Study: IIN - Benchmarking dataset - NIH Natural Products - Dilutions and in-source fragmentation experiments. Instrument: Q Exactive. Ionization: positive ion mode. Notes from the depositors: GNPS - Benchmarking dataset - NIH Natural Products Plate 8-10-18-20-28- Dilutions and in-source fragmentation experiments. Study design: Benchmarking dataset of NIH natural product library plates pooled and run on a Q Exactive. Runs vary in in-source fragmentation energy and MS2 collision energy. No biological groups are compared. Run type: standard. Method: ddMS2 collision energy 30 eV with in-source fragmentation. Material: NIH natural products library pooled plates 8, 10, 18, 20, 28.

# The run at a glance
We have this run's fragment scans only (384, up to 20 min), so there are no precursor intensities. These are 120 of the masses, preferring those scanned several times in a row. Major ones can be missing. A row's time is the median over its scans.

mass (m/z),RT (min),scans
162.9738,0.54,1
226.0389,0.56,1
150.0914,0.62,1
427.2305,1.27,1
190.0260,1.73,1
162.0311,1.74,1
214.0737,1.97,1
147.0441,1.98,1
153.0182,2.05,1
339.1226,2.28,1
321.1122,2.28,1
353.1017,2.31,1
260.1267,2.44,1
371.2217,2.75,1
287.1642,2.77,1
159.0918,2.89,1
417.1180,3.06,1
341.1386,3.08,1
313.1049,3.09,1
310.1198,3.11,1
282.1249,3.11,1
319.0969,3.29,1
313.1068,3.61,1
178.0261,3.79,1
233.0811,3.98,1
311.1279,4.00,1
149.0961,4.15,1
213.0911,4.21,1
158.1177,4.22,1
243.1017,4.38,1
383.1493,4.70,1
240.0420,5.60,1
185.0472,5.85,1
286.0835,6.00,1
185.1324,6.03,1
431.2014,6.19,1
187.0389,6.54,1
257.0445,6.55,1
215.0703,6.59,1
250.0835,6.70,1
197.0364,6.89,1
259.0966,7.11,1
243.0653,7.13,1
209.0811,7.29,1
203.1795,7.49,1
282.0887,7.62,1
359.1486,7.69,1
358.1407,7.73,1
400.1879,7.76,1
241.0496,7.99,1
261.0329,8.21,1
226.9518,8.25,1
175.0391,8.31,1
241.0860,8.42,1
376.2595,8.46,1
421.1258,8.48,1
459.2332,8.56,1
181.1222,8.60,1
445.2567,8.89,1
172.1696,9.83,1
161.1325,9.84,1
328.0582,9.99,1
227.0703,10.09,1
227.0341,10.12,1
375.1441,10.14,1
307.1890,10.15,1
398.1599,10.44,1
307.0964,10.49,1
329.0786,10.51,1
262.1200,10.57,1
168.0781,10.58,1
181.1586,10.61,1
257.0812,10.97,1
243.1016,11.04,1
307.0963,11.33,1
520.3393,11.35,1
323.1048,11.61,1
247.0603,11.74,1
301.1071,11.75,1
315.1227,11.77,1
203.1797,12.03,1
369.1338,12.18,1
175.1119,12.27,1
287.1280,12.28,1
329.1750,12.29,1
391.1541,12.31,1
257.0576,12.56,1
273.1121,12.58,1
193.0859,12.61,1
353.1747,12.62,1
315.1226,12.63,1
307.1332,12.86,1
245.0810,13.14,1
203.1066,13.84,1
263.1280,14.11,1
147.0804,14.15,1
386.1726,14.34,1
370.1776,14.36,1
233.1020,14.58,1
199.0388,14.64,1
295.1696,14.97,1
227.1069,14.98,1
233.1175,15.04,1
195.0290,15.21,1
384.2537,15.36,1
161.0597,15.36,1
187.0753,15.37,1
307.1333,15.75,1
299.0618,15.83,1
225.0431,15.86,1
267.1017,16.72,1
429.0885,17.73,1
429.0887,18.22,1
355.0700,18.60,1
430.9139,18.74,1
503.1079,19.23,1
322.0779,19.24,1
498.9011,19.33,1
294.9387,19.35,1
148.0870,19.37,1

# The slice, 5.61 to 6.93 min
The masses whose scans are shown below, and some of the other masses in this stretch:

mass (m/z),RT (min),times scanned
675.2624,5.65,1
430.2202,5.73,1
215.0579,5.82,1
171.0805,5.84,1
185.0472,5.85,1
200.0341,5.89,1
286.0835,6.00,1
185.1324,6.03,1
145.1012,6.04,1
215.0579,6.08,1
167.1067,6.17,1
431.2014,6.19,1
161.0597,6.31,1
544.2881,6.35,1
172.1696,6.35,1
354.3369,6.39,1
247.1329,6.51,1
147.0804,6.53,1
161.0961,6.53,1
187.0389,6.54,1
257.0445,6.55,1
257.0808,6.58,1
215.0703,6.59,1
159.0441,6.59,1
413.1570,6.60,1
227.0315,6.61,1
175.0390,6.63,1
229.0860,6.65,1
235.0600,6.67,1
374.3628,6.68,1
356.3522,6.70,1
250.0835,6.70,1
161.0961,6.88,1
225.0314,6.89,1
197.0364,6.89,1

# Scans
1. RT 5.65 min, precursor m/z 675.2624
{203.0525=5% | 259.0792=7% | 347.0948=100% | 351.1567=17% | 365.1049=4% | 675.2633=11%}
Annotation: C32H44NaO14+; most likely C32H44O14 as [M+Na]+. No structure assigned. Estimated probability 0.98.

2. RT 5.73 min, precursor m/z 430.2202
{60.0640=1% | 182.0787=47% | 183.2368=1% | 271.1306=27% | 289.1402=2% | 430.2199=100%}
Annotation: [M+Na]+ of C22H33NO6: Berkedrimane B, CC(=O)NC(C(=O)OC1CCC(C)(C)C2CC=C3C(=O)OCC3(O)C12C)C(C)C, or an isomer much like it. Estimated probability 0.98. Class: Naphthofurans.

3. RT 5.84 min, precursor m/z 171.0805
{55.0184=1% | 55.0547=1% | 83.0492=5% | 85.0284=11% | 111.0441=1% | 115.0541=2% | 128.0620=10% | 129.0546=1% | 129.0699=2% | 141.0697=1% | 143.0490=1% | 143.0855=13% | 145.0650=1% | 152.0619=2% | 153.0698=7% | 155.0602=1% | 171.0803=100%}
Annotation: Assigned ions: 153.0698 C12H9+, 143.0855 C11H11+, 129.0699 C10H9+, 83.0492 C5H7O+. Ion formula C12H11O+; adduct and structure open. Estimated probability 1.00.

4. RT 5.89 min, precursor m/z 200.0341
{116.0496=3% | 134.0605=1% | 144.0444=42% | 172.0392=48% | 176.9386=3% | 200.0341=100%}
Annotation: Ion formula C11H6NO3+; adduct and structure open. Estimated probability 0.95.
Ranked candidates for C11H5NO3 [M+H]+:
12% furo[3,2-g]quinoline-4,9-dione, O=C1c2cccnc2C(=O)c2occc21
5% furo[2,3-g]quinoline-4,9-dione, O=C1c2ccoc2C(=O)c2cccnc21
83% none of these

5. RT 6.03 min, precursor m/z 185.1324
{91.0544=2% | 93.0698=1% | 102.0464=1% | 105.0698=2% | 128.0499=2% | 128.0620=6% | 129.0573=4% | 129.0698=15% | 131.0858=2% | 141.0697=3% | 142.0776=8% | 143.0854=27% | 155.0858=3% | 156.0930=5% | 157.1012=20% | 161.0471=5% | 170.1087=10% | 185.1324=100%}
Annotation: Fragments: 157.1012 C12H13+, 155.0858 C12H11+, 143.0854 C11H11+, 141.0697 C11H9+, 129.0698 C10H9+, 91.0544 C7H7+. Ion formula C14H17+; adduct and structure open. Estimated probability 1.00.

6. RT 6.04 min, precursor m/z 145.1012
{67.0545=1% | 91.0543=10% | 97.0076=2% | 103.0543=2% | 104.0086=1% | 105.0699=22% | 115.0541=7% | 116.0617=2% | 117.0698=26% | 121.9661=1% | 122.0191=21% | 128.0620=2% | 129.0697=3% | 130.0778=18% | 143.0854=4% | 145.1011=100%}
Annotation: Ion formula C11H13+; adduct and structure open. Estimated probability 1.00.
Ranked candidates for C11H14O [M+H-H2O]+:
7% 4-methyl-1,2,3,4-tetrahydronaphthalen-1-ol, CC1CCC(O)c2ccccc21
7% 1-methyl-3,4-dihydro-2H-naphthalen-1-ol, CC1(O)CCCc2ccccc21
3% 2,2-dimethyl-1,3-dihydroinden-1-ol, CC1(C)Cc2ccccc2C1O
83% none of these

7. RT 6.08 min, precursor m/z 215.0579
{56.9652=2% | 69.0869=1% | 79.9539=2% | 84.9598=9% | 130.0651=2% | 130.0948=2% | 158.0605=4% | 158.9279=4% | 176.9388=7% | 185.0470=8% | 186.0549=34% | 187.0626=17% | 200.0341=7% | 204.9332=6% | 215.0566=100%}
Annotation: Likely metal adduct ion. Estimated probability 0.61.

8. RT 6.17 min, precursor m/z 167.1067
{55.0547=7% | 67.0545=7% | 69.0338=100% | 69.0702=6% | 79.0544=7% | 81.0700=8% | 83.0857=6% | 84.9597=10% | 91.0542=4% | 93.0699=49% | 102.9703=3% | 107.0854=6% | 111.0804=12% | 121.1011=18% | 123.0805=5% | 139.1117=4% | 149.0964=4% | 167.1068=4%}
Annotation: Ion formula C10H15O2+; adduct and structure open. Estimated probability 1.00.

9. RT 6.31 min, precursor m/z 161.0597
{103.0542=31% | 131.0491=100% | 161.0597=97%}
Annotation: Ion formula C10H9O2+; adduct and structure open. Estimated probability 1.00.

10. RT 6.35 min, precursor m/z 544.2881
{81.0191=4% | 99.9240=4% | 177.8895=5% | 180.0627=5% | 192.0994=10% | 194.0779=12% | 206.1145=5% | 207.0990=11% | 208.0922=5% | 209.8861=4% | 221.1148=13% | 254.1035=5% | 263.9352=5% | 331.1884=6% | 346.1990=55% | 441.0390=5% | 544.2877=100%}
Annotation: C28H43NNaO8+; most likely C28H43NO8 as [M+Na]+. No structure assigned. Estimated probability 0.89.

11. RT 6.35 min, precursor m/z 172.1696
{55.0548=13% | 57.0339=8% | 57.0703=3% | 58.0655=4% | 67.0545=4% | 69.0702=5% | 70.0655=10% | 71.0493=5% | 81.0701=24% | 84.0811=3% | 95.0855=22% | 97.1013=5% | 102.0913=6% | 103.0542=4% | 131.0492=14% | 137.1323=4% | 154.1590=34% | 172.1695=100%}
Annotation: Assigned product ions: 154.1590 C10H20N+, 95.0855 C7H11+, 81.0701 C6H9+, 70.0655 C4H8N+, 57.0339 C3H5O+, 55.0548 C4H7+. C10H22NO+; most likely C10H21NO as [M+H]+. No structure assigned. Estimated probability 0.88.

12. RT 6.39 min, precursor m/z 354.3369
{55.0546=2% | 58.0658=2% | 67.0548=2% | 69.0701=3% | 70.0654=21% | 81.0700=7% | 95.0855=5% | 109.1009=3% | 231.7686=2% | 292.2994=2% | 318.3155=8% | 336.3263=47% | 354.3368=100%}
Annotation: C22H44NO2+; most likely C22H43NO2 as [M+H]+. No structure assigned. Estimated probability 0.78.
Ranked candidates for C22H43NO2 [M+H]+:
16% CC(=O)CCCCCCCCCCCCCCC1CCC(O)C(C)N1 (in silico)
84% none of these

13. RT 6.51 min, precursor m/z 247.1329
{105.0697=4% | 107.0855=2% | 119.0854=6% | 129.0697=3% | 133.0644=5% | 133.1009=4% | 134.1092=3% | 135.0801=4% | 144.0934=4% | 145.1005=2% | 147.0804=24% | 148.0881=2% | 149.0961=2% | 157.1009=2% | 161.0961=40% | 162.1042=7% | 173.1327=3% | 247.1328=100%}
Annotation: Assigned product ions: 161.0961 C11H13O+, 147.0804 C10H11O+, 119.0854 C9H11+. Ion formula C15H19O3+; adduct and structure open. Estimated probability 1.00.

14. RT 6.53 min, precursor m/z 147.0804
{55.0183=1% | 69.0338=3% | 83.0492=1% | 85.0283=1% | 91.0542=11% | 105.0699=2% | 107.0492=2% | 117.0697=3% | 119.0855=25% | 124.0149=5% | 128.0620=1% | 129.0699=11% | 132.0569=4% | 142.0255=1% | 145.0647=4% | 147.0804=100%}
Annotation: Ion formula C10H11O+; adduct and structure open. Estimated probability 1.00. Class: Benzene and substituted derivatives.

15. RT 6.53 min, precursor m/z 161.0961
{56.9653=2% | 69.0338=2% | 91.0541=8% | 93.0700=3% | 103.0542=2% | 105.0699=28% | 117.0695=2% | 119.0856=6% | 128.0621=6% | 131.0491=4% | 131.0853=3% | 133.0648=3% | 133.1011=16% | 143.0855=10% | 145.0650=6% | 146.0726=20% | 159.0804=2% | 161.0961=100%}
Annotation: Ion formula C11H13O+; adduct and structure open. Estimated probability 1.00.

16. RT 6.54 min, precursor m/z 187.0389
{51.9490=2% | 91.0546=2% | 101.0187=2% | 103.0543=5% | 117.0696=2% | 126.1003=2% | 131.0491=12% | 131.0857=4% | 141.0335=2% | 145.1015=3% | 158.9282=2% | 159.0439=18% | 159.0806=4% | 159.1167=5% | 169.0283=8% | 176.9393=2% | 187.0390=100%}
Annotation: C11H7O3+; most likely C11H6O3 as [M+H]+. No structure assigned. Estimated probability 0.82.

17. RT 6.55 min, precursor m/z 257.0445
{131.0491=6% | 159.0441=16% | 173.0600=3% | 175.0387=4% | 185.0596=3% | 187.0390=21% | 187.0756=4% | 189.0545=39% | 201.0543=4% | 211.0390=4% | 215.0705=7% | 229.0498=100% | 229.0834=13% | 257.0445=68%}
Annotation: Ion formula C14H9O5+; adduct and structure open. Estimated probability 0.99.

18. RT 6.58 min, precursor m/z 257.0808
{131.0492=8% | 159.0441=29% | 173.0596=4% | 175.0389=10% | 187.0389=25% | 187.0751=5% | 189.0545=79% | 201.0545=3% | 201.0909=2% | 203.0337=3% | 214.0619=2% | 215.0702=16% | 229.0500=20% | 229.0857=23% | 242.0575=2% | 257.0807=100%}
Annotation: Peaks explained: 189.0545 C11H9O3+, 187.0389 C11H7O3+, 159.0441 C10H7O2+. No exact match. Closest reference: Micromarin F, COc1ccc2ccc(=O)oc2c1CC=C(C)CO ([M+H-H2O]+ 243.1016), shifted by +13.9793 (+O -H2). Ion formula C15H13O4+. Treat the relationship as a lead only.

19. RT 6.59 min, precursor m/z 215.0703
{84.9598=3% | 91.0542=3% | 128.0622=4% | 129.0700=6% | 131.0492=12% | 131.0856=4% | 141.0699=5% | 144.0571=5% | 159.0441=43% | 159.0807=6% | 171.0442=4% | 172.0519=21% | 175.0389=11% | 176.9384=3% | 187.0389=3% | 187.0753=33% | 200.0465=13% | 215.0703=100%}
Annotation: Fragments: 187.0753 C12H11O2+, 175.0389 C10H7O3+, 159.0807 C11H11O+, 159.0441 C10H7O2+, 131.0492 C9H7O+, 129.0700 C10H9+. Ion formula C13H11O3+; adduct and structure open. Estimated probability 0.99.

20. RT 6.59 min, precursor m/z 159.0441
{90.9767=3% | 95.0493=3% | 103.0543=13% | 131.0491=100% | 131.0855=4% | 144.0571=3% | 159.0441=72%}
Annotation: Fragments: 131.0491 C9H7O+, 103.0543 C8H7+. Ion formula C10H7O2+; adduct and structure open. Estimated probability 1.00.

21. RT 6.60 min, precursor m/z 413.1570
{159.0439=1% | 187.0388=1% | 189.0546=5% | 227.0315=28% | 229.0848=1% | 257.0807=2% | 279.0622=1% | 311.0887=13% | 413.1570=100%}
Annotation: C21H26NaO7+; most likely C21H26O7 as [M+Na]+. No structure assigned. Estimated probability 0.99. Class: Coumarins and derivatives.
Ranked candidates for C21H26O7 [M+Na]+:
14% C=C(COC(=O)CC(C)C)C(O)C(OC)c1c(OC)ccc2ccc(=O)oc12
86% none of these

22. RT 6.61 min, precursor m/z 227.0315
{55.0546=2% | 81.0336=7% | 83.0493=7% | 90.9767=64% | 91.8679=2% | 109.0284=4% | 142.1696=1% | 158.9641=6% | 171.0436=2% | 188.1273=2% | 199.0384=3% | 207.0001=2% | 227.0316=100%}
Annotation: Ion formula C11H8NaO4+; adduct and structure open. Another ion of the same compound would help confirm this.

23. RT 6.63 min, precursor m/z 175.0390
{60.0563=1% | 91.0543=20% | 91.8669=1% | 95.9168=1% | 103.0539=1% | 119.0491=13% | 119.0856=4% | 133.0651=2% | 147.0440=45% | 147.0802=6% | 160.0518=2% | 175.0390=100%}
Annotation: Fragment formulas: 147.0440 C9H7O2+, 119.0491 C8H7O+, 91.0543 C7H7+. Ion formula C10H7O3+; adduct and structure open. Estimated probability 1.00.

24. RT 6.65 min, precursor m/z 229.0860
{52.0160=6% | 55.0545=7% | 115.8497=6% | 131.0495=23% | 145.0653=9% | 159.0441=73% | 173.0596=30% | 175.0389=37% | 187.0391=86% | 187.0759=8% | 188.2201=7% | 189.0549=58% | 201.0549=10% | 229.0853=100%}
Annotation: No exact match. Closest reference: Micromarin F, COc1ccc2ccc(=O)oc2c1CC=C(C)CO ([M+H-H2O]+ 243.1016), shifted by -14.0157 (-CH2). That gives C14H13O3+. The link is tentative.

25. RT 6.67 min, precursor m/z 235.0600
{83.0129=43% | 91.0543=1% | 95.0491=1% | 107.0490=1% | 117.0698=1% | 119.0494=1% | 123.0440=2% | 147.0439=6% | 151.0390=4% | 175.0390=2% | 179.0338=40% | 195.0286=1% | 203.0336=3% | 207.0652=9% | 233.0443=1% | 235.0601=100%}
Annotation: Peaks explained: 207.0652 C11H11O4+, 179.0338 C9H7O4+, 83.0129 C4H3O2+. C12H11O5+; most likely C12H10O5 as [M+H]+. No structure assigned. Estimated probability 0.96.

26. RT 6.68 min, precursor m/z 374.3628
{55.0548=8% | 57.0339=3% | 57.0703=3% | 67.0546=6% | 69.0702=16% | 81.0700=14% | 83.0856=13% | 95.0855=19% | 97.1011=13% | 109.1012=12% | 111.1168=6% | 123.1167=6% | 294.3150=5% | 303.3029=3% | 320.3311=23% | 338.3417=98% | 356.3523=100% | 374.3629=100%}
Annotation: Ion formula C22H48NO3+; adduct and structure open. Estimated probability 1.00.

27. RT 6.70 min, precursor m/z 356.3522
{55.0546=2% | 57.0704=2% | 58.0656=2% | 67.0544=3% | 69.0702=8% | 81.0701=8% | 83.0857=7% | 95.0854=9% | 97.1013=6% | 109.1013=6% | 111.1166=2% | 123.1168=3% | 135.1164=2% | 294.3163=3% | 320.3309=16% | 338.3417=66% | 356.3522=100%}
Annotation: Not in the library, but it fragments like FA 22:1 offset by +17.0265 = +H3N. Ion formula C22H46NO2+. Most simply ammonia added, most simply the ammonium adduct of the same compound, position undetermined. Treat the relationship as a lead only.

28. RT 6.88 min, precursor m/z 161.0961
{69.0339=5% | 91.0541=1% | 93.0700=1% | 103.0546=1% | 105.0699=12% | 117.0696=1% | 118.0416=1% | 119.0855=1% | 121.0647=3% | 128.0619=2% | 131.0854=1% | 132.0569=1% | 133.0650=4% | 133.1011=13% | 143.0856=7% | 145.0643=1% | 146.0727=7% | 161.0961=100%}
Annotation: Fragments: 143.0856 C11H11+, 133.1011 C10H13+, 133.0650 C9H9O+, 121.0647 C8H9O+, 105.0699 C8H9+, 69.0339 C4H5O+. Ion formula C11H13O+; adduct and structure open. Estimated probability 1.00.

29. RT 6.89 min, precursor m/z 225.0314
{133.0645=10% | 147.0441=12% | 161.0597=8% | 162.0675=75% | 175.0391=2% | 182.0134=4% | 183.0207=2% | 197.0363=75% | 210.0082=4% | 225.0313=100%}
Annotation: C11H10ClO3+; most likely C11H9ClO3 as [M+H]+. No structure assigned. Estimated probability 0.73.

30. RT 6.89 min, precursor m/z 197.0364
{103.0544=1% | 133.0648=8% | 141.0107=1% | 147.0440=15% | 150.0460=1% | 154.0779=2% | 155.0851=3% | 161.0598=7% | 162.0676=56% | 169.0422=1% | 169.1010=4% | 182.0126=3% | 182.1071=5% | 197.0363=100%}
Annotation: Ion formula probably C10H10ClO2+. Estimated probability 0.84.
Ranked candidates for C10H9ClO2 [M+H]+:
11% 7-chloro-5-methoxy-2-methyl-1-benzofuran, COc1cc(Cl)c2oc(C)cc2c1
7% 6-chloro-5-methoxy-2-methyl-1-benzofuran, COc1cc2cc(C)oc2cc1Cl
4% 5-chloro-6-methoxy-2-methyl-1-benzofuran, COc1cc2oc(C)cc2cc1Cl
3% 6-chloro-5-methoxy-3-methyl-1-benzofuran, COc1cc2c(C)coc2cc1Cl
75% none of these

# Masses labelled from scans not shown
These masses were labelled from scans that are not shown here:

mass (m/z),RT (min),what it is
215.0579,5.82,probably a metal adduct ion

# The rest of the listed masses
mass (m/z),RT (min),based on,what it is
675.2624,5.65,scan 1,probably C32H44O14 [M+Na]+
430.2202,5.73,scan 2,"Berkedrimane B or an isomer, C22H33NO6 [M+Na]+"
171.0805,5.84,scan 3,C12H11O+
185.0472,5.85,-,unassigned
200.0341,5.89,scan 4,C11H6NO3+
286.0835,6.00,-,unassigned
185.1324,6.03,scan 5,C14H17+
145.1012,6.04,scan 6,C11H13+
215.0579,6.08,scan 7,probably a metal adduct ion
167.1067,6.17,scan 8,C10H15O2+
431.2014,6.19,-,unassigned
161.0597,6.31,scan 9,C10H9O2+
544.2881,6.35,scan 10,probably C28H43NO8 [M+Na]+
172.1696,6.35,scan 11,probably C10H21NO [M+H]+
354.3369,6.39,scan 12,probably C22H43NO2 [M+H]+
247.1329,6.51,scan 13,C15H19O3+
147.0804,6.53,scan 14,C10H11O+
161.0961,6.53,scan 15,C11H13O+
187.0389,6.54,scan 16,probably C11H6O3 [M+H]+
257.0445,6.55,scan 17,C14H9O5+
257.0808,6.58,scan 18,C15H13O4+
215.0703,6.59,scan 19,C13H11O3+
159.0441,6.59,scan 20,C10H7O2+
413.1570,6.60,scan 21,probably C21H26O7 [M+Na]+
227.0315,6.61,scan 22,probably C11H8NaO4+
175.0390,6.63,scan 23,C10H7O3+
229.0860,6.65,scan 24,C14H13O3+
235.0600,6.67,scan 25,probably C12H10O5 [M+H]+
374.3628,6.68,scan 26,C22H48NO3+
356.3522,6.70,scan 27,C22H46NO2+
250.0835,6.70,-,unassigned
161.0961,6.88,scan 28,C11H13O+
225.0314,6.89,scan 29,probably C11H9ClO3 [M+H]+
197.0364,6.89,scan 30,tentatively C10H10ClO2+